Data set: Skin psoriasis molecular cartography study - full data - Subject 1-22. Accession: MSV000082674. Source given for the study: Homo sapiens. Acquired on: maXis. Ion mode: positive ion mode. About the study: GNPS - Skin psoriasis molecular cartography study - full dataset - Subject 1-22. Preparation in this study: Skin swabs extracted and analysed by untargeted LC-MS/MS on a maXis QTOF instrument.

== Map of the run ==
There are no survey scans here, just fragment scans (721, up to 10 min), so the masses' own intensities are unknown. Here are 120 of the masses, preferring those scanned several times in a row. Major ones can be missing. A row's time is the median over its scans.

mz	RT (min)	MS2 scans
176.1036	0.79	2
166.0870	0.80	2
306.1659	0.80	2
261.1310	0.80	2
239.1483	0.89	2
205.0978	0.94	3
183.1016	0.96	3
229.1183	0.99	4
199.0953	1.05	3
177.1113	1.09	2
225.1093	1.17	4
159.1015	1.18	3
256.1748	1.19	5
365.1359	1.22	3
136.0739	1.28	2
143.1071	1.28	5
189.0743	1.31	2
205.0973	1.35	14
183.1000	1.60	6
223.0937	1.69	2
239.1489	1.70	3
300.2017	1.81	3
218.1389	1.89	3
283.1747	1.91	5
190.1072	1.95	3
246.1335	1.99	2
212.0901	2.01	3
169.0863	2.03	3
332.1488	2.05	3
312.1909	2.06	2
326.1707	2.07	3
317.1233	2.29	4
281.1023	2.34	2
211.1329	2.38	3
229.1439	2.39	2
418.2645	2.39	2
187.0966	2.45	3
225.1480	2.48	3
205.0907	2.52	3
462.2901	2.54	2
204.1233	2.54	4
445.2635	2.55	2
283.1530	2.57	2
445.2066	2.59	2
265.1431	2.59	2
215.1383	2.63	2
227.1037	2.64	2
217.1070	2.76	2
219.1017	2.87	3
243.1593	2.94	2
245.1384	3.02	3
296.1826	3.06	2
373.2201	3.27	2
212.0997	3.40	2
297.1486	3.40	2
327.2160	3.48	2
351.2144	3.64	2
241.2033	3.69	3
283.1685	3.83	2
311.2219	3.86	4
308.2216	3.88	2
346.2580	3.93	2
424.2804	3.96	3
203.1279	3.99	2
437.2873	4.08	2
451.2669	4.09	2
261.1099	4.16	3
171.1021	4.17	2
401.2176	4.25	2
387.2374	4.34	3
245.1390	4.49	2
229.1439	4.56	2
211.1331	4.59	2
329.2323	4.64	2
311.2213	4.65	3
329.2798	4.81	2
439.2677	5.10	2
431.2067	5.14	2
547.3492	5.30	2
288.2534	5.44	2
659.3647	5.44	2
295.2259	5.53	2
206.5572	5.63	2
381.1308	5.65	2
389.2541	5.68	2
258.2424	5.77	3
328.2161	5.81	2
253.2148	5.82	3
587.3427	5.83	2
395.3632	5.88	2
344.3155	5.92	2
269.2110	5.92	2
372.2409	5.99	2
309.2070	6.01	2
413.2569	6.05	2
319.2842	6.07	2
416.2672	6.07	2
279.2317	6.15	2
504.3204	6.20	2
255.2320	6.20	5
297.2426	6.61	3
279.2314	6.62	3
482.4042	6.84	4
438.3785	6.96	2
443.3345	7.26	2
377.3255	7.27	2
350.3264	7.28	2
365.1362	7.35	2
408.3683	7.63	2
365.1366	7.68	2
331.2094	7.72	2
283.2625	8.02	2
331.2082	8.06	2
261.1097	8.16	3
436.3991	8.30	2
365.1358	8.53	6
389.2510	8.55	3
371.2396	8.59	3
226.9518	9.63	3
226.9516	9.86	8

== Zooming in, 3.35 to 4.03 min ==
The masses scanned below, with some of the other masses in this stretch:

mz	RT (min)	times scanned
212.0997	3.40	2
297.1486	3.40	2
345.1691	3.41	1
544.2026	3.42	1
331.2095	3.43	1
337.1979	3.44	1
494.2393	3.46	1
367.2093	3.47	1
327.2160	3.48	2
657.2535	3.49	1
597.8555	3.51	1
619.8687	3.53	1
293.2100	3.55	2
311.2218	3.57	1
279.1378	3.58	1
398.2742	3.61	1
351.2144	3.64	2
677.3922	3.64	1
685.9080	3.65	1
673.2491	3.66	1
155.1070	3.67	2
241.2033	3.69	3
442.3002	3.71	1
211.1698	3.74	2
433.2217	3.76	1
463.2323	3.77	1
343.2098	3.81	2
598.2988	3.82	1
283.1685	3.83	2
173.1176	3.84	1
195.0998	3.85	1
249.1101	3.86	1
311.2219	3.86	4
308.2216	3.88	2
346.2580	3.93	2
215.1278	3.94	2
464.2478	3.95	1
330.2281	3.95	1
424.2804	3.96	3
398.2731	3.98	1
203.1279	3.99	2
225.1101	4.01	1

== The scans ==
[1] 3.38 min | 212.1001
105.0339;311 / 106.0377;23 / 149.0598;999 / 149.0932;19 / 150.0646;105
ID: Likely 2-(2-Hydroxyethoxy)ethyl benzoate, O=C(OCCOCCO)c1ccccc1 (C11H14O4, [M+H]+). Confidence 0.77. Class: Benzene and substituted derivatives. The selected precursor is its M+1 isotope peak.

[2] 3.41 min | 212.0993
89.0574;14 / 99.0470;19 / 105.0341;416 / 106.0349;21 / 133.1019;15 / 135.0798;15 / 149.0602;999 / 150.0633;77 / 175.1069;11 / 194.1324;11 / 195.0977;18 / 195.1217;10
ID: Likely 2-(2-Hydroxyethoxy)ethyl benzoate, O=C(OCCOCCO)c1ccccc1 (C11H14O4, [M+H]+). Confidence 0.77. Class: Benzene and substituted derivatives. The selected precursor is its M+1 isotope peak.

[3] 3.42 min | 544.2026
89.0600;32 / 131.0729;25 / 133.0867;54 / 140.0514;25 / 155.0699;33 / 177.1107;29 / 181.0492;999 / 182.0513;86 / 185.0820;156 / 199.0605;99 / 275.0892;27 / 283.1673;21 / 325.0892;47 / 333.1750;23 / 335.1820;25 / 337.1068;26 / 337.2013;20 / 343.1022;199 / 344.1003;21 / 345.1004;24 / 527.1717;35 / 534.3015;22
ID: Tentatively COc1cc(C(=O)OCC2OC(Oc3cc(OC)c(OC)c(OC)c3)C(O)C(O)C2O)cc(OC)c1O or a related isomer (C24H30O13, [M+NH4]+). Confidence 0.52. Class: Tannins.
Candidates for C24H30O13 [M+NH4]+, with the chance of each: COc1cc(C(=O)OCC2OC(Oc3cc(OC)c(OC)c(OC)c3)C(O)C(O)C2O)cc(OC)c1O 38%; something else 62%
Peak assignments: 343.1022 C15H19O9+; 325.0892 C15H17O8+; 199.0605 C9H11O5+; 185.0820 C9H13O4+; 181.0492 C9H9O4+; 133.0867 C6H13O3+

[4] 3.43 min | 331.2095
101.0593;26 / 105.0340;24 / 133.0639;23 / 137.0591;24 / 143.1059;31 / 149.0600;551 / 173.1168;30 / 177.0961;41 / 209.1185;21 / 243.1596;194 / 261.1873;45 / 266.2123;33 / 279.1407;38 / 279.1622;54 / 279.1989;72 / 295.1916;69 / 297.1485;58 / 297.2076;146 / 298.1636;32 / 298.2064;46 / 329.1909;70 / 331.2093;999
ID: Ion formula C15H32NaO6+; adduct and structure open. Another ion of the same compound would help confirm this.

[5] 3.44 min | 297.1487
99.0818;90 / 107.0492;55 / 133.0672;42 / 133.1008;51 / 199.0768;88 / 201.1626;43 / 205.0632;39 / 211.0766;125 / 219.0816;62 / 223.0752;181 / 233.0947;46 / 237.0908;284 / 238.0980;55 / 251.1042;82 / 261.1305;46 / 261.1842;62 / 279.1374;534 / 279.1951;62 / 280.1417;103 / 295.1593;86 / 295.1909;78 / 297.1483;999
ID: Ion formula C19H21O3+; adduct and structure open. Possibly formed in the source. Confidence 1.00.
Peak assignments: 297.1483 C19H21O3+ precursor; 279.1374 C19H19O2+; 238.0980 C16H14O2+•; 237.0908 C16H13O2+; 233.0947 C17H13O+; 223.0752 C15H11O2+; 219.0816 C16H11O+; 211.0766 C14H11O2+; 133.1008 C10H13+; 107.0492 C7H7O+

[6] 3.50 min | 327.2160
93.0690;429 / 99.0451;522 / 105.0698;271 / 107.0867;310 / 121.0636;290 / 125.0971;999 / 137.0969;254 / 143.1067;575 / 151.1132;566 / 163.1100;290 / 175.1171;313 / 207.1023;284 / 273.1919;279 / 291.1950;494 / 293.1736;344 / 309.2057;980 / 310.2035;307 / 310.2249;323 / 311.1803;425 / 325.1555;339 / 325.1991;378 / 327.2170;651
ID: Ion formula C18H31O5+; adduct and structure open. Confidence 0.95.
Peak assignments: 327.2170 C18H31O5+ precursor; 309.2057 C18H29O4+; 293.1736 C17H25O4+; 291.1950 C18H27O3+; 143.1067 C8H15O2+; 137.0969 C9H13O+; 125.0971 C8H13O+; 121.0636 C8H9O+; 105.0698 C8H9+; 99.0451 C5H7O2+; 93.0690 C7H9+

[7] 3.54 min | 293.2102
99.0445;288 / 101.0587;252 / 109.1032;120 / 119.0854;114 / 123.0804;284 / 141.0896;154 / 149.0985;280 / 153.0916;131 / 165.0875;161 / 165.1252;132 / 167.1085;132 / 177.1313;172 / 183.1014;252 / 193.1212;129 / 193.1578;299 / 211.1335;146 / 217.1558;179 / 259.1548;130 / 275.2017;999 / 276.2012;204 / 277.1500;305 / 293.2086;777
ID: Ion formula C18H29O3+; adduct and structure open. Confidence 0.91.
Peak assignments: 293.2086 C18H29O3+ precursor; 275.2017 C18H27O2+; 211.1335 C12H19O3+; 193.1578 C13H21O+; 193.1212 C12H17O2+; 183.1014 C10H15O3+; 153.0916 C9H13O2+; 141.0896 C8H13O2+; 123.0804 C8H11O+; 119.0854 C9H11+; 101.0587 C5H9O2+; 99.0445 C5H7O2+

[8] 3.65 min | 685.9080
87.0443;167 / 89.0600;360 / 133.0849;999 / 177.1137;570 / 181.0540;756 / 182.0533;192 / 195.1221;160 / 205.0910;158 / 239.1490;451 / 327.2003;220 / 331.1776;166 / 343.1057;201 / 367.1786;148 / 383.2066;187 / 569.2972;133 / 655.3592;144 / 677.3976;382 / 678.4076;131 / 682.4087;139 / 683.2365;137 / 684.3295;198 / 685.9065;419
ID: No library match. Formula: undetermined. Fragments with one fitting formula: 89.0600 C4H9O2+, 87.0443 C4H7O2+. Possible markers: 89.0600 (polyethylene glycol unit).

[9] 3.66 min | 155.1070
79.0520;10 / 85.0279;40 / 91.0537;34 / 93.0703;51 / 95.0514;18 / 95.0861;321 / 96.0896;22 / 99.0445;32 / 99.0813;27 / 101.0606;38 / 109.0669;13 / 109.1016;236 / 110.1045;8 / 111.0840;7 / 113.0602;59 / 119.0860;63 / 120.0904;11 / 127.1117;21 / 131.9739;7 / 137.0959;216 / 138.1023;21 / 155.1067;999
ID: C9H15O2+; most likely C9H14O2 as [M+H]+. No structure assigned. Confidence 0.91.
Candidates for C9H14O2 [M+H]+, with the chance of each: 5-pent-1-enyloxolan-2-one, CCCC=CC1CCC(=O)O1 14%; 5-(3-methylbut-1-enyl)oxolan-2-one, CC(C)C=CC1CCC(=O)O1 4%; something else 82%
Peak assignments: 155.1067 C9H15O2+ precursor; 137.0959 C9H13O+; 127.1117 C8H15O+; 119.0860 C9H11+; 113.0602 C6H9O2+; 109.1016 C8H13+; 101.0606 C5H9O2+; 99.0813 C6H11O+; 99.0445 C5H7O2+; 95.0861 C7H11+; 93.0703 C7H9+; 91.0537 C7H7+; 85.0279 C4H5O2+

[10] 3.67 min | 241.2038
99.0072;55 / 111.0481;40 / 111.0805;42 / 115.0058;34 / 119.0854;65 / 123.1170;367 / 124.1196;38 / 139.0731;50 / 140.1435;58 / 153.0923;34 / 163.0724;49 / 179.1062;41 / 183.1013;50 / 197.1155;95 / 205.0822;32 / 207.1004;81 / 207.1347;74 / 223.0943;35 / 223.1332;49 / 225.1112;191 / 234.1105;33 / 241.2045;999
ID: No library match. Formula: undetermined. Fragments with one fitting formula: 140.1435 C9H18N+.

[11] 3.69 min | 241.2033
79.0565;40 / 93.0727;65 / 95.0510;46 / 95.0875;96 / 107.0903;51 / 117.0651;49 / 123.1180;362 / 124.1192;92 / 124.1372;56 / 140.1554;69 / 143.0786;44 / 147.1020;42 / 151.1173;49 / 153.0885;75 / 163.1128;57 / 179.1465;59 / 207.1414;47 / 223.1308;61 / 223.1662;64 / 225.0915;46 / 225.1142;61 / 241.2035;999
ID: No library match. Formula: undetermined.

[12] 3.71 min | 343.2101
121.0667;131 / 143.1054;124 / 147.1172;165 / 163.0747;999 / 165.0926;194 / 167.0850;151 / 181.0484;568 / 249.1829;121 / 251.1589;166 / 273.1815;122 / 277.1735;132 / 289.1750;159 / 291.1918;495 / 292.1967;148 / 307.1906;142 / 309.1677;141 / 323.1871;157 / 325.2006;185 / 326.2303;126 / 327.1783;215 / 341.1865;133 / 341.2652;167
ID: Best ion formula, uncertain: C18H31O6+. Confidence 0.68.
Peak assignments: 327.1783 C17H27O6+; 325.2006 C18H29O5+; 309.1677 C17H25O5+; 307.1906 C18H27O4+; 249.1829 C16H25O2+; 181.0484 C9H9O4+; 167.0850 C13H11+; 163.0747 C10H11O2+; 147.1172 C11H15+; 143.1054 C8H15O2+

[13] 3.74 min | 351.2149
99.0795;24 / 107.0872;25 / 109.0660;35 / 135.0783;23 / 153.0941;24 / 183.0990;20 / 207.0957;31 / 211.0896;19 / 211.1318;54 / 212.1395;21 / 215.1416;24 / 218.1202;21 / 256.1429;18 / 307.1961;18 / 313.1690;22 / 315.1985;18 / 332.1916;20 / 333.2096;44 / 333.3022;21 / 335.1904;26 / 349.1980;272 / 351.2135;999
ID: Best ion formula, uncertain: C20H31O5+. A better scan would help confirm this.

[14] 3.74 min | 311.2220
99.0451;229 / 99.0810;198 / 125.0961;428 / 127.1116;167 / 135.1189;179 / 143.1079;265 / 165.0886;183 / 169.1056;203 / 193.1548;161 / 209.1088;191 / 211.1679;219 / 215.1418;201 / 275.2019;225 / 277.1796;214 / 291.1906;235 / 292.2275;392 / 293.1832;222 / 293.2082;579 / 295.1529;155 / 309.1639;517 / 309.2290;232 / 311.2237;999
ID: C18H31O4+; most likely C18H30O4 as [M+H]+. No structure assigned.

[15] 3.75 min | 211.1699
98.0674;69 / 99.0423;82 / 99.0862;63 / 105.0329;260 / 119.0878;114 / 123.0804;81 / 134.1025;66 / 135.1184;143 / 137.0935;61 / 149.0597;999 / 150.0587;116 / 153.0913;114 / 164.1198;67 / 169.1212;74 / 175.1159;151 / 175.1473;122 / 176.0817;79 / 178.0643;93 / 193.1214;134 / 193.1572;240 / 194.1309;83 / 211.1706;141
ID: Best ion formula, uncertain: C13H23O2+. Much of the strong signal is not assigned to this ion.

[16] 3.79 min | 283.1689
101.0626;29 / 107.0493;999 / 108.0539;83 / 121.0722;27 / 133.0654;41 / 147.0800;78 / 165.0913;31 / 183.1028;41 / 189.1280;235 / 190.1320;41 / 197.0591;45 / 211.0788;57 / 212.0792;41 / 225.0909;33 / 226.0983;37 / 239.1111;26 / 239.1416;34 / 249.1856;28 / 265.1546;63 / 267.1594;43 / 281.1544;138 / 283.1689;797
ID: Ion formula C19H23O2+; adduct and structure open. Possibly formed in the source. Confidence 1.00.
Peak assignments: 283.1689 C19H23O2+ precursor; 197.0591 C13H9O2+; 189.1280 C13H17O+; 147.0800 C10H11O+; 133.0654 C9H9O+; 107.0493 C7H7O+

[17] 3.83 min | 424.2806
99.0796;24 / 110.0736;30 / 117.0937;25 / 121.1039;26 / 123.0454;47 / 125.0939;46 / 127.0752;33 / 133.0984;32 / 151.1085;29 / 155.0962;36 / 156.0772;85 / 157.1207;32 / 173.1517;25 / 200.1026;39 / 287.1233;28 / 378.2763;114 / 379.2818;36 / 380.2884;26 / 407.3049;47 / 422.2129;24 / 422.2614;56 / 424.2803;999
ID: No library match. Ranked ion formulas (unconfirmed): C22H38N3O5+, score 0.45. Losses from the precursor: CH2O2 to 378.2763.

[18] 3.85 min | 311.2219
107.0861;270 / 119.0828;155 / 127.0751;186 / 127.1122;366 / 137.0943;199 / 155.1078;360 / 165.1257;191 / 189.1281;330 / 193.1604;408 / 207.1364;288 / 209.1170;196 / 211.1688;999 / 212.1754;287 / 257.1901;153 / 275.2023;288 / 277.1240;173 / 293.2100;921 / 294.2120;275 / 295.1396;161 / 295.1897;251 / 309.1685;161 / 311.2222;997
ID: Ion formula C18H31O4+; adduct and structure open. Confidence 0.99.
Peak assignments: 311.2222 C18H31O4+ precursor; 295.1897 C17H27O4+; 293.2100 C18H29O3+; 275.2023 C18H27O2+; 257.1901 C18H25O+; 211.1688 C13H23O2+; 209.1170 C12H17O3+; 207.1364 C13H19O2+; 127.1122 C8H15O+; 127.0751 C7H11O2+; 107.0861 C8H11+

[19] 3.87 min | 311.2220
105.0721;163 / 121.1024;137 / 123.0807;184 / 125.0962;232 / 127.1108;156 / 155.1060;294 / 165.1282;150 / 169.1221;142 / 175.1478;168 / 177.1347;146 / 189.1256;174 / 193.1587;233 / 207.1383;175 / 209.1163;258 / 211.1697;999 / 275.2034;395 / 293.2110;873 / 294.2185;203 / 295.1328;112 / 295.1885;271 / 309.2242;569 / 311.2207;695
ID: Best ion formula, uncertain: C18H31O4+. Confidence 0.72.
Peak assignments: 311.2207 C18H31O4+ precursor; 295.1885 C17H27O4+; 294.2185 C18H30O3+•; 293.2110 C18H29O3+; 211.1697 C13H23O2+; 209.1163 C12H17O3+; 207.1383 C13H19O2+; 193.1587 C13H21O+; 175.1478 C13H19+; 169.1221 C10H17O2+; 165.1282 C11H17O+; 155.1060 C9H15O2+; 127.1108 C8H15O+; 125.0962 C8H13O+; 123.0807 C8H11O+

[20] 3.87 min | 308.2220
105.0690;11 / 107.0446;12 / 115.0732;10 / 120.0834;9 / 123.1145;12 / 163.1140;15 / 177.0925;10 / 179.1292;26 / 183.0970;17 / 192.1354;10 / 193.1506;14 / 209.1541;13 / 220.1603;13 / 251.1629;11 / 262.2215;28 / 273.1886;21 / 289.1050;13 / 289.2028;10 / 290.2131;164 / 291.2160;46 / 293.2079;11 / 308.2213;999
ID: C18H30NO3+; most likely C18H29NO3 as [M+H]+. No structure assigned. Confidence 0.80.
Candidates for C18H29NO3 [M+H]+, with the chance of each: O=C(O)CC1(CN2CC3(CCCCC3)CC2=O)CCCCC1 17%; something else 83%
Peak assignments: 308.2213 C18H30NO3+ precursor; 290.2131 C18H28NO2+; 251.1629 C15H23O3+; 209.1541 C13H21O2+; 179.1292 C11H17NO+•; 105.0690 C8H9+

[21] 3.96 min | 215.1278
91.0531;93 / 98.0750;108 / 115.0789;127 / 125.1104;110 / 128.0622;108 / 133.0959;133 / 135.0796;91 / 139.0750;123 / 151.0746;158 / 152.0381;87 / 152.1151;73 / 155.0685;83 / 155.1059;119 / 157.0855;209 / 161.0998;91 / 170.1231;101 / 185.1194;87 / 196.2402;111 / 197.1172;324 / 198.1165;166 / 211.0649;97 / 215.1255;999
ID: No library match. Formula: undetermined. Losses from the precursor: H2O to 197.1172, C2H4O2 to 155.1059.

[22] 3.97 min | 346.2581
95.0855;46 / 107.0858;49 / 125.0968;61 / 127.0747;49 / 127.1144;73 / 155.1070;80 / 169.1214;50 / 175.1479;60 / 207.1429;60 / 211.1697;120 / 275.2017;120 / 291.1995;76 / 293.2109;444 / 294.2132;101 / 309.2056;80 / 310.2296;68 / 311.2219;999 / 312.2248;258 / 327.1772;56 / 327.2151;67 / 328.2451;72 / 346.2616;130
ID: C18H36NO5+; most likely C18H32O5 as [M+NH4]+. No structure assigned. Confidence 0.96.
Peak assignments: 346.2616 C18H36NO5+ precursor; 311.2219 C18H31O4+; 293.2109 C18H29O3+; 275.2017 C18H27O2+; 211.1697 C13H23O2+; 175.1479 C13H19+; 169.1214 C10H17O2+; 155.1070 C9H15O2+; 127.0747 C7H11O2+; 125.0968 C8H13O+; 107.0858 C8H11+; 95.0855 C7H11+

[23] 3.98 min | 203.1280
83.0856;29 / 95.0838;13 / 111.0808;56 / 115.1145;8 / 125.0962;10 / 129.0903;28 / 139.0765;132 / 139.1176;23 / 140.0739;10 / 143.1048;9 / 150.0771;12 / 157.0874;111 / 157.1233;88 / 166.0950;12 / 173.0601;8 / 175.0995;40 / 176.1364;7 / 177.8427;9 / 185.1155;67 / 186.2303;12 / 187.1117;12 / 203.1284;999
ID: Ion formula C10H19O4+; adduct and structure open. A better scan would help confirm this. Confidence 0.95.
Candidates for C10H18O4 [M+H]+, with the chance of each: 8-ethoxy-8-oxooctanoic acid, CCOC(=O)CCCCCCC(=O)O 12%; something else 88%
Peak assignments: 203.1284 C10H19O4+ precursor; 157.1233 C9H17O2+; 139.0765 C8H11O2+; 129.0903 C7H13O2+; 125.0962 C8H13O+; 111.0808 C7H11O+; 83.0856 C6H11+

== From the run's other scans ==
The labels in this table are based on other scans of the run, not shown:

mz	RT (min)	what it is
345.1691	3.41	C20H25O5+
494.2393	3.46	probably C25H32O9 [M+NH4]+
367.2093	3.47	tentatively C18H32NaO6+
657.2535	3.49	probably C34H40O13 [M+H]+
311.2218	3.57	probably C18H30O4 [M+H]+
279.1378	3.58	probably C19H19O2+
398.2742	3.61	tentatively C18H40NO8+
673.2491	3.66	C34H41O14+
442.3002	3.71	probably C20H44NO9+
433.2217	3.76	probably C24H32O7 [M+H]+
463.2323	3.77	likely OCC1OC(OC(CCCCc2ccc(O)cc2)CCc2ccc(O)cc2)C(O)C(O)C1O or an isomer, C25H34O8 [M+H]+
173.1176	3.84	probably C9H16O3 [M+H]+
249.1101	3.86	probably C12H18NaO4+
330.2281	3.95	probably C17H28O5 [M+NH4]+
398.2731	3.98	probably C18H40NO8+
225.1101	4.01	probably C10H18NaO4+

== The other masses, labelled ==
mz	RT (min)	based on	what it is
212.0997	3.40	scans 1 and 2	perhaps an isotope peak of C11H15O4+
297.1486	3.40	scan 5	C19H21O3+
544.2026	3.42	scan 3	tentatively COc1cc(C(=O)OCC2OC(Oc3cc(OC)c(OC)c(OC)c3)C(O)C(O)C2O)cc(OC)c1O or an isomer, C24H30O13 [M+NH4]+
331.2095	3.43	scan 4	probably C15H32NaO6+
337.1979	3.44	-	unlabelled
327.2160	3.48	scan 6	C18H31O5+
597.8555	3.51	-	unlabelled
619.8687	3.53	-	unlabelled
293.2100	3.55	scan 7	C18H29O3+
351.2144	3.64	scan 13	tentatively C20H31O5+
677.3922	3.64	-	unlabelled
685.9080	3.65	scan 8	unlabelled
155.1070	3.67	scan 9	probably C9H14O2 [M+H]+
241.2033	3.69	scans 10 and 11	unlabelled
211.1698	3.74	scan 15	tentatively C13H23O2+ (the spectrum may be mixed)
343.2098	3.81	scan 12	tentatively C18H31O6+
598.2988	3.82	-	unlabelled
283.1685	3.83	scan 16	C19H23O2+
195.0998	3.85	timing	probably [M+Na]+ of the molecule that gives 173.1176 (C9H16O3)
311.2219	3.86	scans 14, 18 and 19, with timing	probably [M+H-H2O]+ of the molecule that gives 346.2580 (C18H32O5)
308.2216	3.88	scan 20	probably C18H29NO3 [M+H]+
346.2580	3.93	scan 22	probably C18H32O5 [M+NH4]+
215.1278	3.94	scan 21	unlabelled
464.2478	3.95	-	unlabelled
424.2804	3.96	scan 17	unlabelled
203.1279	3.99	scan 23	probably C10H19O4+

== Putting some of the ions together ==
- At 3.84 min, 2 masses probably come from one molecule, C9H16O3: 173.1176 [M+H]+ and 195.0998 [M+Na]+.
- At 3.93 min, 2 masses probably come from one molecule, C18H32O5: 346.2580 [M+NH4]+ and 311.2219 [M+H-H2O]+.